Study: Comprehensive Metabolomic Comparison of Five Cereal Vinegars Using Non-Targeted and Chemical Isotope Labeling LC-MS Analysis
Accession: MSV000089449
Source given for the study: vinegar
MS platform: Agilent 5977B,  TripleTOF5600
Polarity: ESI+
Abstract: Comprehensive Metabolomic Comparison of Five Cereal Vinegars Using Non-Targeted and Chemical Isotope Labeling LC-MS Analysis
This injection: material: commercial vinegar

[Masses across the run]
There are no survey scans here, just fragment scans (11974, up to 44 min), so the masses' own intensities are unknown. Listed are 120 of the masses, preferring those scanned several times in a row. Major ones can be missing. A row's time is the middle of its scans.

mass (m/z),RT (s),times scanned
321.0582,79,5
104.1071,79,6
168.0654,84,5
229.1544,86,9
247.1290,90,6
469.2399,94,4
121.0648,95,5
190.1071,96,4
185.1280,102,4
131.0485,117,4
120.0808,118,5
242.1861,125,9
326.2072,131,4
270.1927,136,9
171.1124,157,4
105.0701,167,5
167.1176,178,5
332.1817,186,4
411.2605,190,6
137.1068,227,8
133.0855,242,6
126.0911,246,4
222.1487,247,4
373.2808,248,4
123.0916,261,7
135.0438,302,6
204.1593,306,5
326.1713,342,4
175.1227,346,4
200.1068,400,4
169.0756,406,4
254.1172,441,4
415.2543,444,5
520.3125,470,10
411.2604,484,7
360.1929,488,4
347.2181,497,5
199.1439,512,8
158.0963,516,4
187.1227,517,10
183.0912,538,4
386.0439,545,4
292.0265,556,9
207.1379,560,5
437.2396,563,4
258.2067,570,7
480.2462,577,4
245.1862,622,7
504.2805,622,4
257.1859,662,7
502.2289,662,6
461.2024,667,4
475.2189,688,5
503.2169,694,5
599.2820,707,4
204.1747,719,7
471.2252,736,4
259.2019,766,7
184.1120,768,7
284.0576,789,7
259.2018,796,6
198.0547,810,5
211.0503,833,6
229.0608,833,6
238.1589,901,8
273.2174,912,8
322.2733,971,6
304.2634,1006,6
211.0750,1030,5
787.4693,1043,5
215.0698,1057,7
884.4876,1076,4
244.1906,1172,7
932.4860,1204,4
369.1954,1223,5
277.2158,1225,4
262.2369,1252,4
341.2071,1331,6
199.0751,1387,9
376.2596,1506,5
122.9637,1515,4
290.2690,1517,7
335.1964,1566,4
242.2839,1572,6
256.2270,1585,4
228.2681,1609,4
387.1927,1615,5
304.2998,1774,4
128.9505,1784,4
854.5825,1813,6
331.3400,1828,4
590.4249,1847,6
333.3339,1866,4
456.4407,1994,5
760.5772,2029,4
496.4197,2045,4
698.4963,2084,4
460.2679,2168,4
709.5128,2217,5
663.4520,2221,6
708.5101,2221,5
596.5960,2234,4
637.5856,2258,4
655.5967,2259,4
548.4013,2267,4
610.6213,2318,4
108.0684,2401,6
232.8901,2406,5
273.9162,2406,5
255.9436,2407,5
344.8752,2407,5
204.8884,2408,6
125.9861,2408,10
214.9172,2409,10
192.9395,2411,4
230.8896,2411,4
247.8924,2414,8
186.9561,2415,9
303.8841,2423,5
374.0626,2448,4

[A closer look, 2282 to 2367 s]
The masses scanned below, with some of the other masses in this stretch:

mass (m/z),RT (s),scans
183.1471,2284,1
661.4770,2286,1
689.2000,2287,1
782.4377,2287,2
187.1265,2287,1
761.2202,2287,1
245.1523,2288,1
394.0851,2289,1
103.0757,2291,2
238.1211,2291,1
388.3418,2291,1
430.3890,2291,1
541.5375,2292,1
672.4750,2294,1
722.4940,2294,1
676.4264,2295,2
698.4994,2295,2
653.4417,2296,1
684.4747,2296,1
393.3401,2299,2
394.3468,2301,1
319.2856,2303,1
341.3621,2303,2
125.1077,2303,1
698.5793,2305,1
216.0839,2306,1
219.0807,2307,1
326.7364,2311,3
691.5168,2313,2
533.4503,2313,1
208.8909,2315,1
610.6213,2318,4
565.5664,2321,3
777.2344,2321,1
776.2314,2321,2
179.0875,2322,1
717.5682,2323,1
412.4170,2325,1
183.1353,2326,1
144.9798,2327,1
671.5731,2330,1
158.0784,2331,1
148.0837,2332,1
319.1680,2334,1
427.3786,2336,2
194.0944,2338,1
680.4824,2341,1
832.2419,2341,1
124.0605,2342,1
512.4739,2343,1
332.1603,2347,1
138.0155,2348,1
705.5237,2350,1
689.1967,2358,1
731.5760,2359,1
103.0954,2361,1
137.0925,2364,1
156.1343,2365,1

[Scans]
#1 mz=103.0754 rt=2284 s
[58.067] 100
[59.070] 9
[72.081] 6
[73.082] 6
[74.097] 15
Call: Ion formula C5H11O2+; adduct and structure open. Much of the strong signal is not assigned to this ion.

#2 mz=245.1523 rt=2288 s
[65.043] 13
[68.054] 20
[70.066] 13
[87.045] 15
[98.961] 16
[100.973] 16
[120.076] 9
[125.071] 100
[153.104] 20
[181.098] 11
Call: Fragments with one fitting formula: 87.045 C4H7O2+, 70.066 C4H8N+. No confident formula. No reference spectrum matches.

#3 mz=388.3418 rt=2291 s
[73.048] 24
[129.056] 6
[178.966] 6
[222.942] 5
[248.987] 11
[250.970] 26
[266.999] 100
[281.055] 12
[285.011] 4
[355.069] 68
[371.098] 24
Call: Reads as siloxane background ion. Confidence 0.95.

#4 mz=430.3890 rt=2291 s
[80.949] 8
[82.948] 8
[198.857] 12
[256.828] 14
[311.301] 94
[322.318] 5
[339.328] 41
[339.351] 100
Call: Best ion formula, uncertain: C25H52NO4+. Confidence 0.55.
Peak assignments:
m/z 339.328 C22H43O2+ (C3H9NO2 lost)

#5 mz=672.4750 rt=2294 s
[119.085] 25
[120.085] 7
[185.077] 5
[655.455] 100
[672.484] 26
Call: Best ion formula, uncertain: C40H64NO7+. The selected precursor is its M+2 isotope peak.

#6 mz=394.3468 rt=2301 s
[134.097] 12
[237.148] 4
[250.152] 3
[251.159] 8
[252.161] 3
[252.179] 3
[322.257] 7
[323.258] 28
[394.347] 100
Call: Best ion formula, uncertain: C28H44N+. This spectrum alone may not be enough to confirm it.

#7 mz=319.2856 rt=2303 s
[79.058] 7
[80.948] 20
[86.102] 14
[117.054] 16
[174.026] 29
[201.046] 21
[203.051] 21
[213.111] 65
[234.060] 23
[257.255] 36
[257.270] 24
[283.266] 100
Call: Mass differences fit 2 H2O to 283.266. Fragments with one fitting formula: 117.054 C5H9O3+. No confident formula. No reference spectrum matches.

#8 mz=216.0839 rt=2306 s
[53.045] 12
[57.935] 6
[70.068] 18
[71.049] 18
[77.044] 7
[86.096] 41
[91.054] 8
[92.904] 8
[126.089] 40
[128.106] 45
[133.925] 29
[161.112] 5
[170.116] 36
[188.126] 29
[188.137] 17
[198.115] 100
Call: Fragments with one fitting formula: 91.054 C7H7+, 86.096 C5H12N+. Often a marker: 86.096 (leucine or isoleucine immonium); isomers are possible. No confident formula. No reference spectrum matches.

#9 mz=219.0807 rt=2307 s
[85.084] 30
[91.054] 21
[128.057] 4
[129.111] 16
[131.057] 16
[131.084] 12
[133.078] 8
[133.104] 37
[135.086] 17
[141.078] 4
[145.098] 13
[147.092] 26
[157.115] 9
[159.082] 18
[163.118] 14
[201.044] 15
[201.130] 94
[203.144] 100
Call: Fragments with one fitting formula: 147.092 C9H11N2+. No confident formula. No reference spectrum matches.

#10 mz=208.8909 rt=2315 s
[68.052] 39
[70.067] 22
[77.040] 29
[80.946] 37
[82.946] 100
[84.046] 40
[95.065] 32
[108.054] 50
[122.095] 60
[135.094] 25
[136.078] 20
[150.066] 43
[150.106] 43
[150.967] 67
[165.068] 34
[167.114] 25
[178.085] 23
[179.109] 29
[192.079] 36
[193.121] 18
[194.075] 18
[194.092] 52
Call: No confident formula. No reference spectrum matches.

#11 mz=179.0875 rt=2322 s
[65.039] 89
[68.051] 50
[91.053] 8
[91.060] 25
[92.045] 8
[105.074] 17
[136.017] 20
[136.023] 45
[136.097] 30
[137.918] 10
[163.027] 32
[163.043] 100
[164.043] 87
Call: Fragments with one fitting formula: 65.039 C5H5+. No confident formula. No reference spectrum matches.

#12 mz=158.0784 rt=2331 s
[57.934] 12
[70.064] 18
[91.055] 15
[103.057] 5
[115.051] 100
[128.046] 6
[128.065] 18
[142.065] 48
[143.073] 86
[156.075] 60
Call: Fragments with one fitting formula: 70.064 C4H8N+. Often a marker: 70.064 (proline immonium); isomers are possible. No confident formula. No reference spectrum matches.

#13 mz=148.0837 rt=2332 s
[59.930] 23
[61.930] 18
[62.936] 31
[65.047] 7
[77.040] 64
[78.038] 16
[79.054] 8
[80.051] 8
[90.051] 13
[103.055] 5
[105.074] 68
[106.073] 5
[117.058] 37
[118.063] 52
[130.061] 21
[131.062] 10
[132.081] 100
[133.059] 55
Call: Fragments with one fitting formula: 80.051 C5H6N+. No confident formula. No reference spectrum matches.

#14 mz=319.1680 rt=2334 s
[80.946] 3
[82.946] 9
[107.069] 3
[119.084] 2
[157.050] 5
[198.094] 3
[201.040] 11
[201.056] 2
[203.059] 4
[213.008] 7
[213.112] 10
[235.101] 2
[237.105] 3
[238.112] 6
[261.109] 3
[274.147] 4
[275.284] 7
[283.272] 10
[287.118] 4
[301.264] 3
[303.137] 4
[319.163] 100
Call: Mass differences fit CH3NO to 274.147. No confident formula. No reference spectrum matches.

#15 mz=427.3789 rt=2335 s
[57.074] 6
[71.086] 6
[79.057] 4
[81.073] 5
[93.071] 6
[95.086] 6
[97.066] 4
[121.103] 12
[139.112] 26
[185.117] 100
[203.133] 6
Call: Likely formula C26H50O4 ([M+H]+, ion C26H51O4+). Confidence 0.96. Class: Fatty Acyls.
Ranked candidates for C26H50O4 [M+H]+:
bis (2ethylhexyl) sebacate, CCCCC(CC)COC(=O)CCCCCCCCC(=O)OCC(CC)CCCC (0.21)
Dioctyl sebacate, CCCCCCCCOC(=O)CCCCCCCCC(=O)OCCCCCCCC (0.08)
none of these (0.71)
Peak assignments:
m/z 185.117 C10H17O3+
m/z 139.112 C9H15O+
m/z 97.066 C6H9O+
m/z 95.086 C7H11+
m/z 93.071 C7H9+
m/z 71.086 C5H11+

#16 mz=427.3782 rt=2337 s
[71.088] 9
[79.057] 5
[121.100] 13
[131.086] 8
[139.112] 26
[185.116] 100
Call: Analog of Bis(2-ethylhexyl) nonanedioate (CCCCC(CC)COC(=O)CCCCCCCC(=O)OCC(CC)CCCC); mass difference +14.0157, +CH2. Likely C26H50O4, observed as [M+H]+. Probably one more CH2 (methylated form or homolog); the site is not known. Treat the relationship as a lead only.
Peak assignments:
m/z 185.116 C10H17O3+
m/z 139.112 C9H15O+
m/z 121.100 C9H13+

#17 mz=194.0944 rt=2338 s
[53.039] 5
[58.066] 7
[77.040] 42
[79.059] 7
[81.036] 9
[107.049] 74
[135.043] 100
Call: Likely formula C9H11N3O2 ([M+H]+, ion C9H12N3O2+). Confidence 0.87.
Ranked candidates for C9H11N3O2 [M+H]+:
4-[(diaminomethylideneamino)methyl]benzoic acid, NC(N)=NCc1ccc(C(=O)O)cc1 (0.11)
none of these (0.89)
Peak assignments:
m/z 107.049 C7H7O+ (C2H5N3O lost)
m/z 58.066 C3H8N+
m/z 53.039 C4H5+

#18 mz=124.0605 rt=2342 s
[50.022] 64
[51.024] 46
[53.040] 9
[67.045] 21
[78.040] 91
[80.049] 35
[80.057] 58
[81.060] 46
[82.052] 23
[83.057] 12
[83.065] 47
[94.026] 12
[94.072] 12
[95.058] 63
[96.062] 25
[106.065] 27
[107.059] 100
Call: Best ion formula, uncertain: C3H10NO4+.

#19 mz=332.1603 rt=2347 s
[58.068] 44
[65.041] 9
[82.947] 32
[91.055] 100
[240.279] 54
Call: Best ion formula, uncertain: C17H22N3O4+.

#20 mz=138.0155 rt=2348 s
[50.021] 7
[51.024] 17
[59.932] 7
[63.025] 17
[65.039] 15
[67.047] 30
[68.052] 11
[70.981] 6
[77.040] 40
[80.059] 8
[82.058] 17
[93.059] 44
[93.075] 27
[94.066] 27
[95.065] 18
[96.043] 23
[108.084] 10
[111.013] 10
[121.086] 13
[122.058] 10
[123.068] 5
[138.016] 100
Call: Fragments with one fitting formula: 77.040 C6H5+. No confident formula. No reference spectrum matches.

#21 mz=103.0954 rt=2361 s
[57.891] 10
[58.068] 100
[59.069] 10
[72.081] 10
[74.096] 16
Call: No confident formula. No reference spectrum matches.

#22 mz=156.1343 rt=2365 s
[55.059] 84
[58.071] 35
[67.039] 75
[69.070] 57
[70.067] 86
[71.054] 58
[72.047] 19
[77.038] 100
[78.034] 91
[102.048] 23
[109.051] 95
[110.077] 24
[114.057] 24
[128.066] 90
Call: No confident formula. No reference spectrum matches.

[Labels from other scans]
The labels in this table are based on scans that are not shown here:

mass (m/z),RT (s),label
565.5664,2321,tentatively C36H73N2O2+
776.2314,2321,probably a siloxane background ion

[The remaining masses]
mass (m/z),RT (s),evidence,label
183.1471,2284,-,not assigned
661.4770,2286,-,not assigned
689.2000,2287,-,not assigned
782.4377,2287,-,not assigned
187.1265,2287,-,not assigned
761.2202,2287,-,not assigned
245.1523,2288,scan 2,not assigned
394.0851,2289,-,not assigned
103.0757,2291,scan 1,probably C5H11O2+ (the spectrum may be mixed)
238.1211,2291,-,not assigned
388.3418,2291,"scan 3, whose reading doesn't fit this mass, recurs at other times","not assigned (perhaps background, or a peak's tail)"
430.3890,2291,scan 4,tentatively C25H52NO4+
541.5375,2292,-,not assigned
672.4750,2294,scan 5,perhaps an isotope peak of C40H64NO7+
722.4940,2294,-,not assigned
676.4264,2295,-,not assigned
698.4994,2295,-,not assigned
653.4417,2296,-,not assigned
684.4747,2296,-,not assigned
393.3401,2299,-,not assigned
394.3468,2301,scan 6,tentatively C28H44N+
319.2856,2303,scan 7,not assigned
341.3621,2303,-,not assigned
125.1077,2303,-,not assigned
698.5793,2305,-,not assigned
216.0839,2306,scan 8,not assigned
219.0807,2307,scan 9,not assigned
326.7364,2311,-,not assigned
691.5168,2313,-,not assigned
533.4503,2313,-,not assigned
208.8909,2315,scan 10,not assigned
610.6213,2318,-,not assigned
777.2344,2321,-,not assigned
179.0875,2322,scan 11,not assigned
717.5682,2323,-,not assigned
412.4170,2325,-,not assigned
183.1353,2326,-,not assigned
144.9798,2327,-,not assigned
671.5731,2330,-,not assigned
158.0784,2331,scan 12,not assigned
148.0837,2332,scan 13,not assigned
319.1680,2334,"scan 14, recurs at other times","not assigned (perhaps background, or a peak's tail)"
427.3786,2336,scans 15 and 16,probably C26H50O4 [M+H]+
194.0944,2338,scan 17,probably C9H11N3O2 [M+H]+
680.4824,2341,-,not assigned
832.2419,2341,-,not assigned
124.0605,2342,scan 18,tentatively C3H10NO4+
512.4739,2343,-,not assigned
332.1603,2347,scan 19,tentatively C17H22N3O4+
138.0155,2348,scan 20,not assigned
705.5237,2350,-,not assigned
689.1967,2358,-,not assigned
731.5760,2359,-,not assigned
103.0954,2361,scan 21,not assigned
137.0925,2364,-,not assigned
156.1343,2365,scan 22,not assigned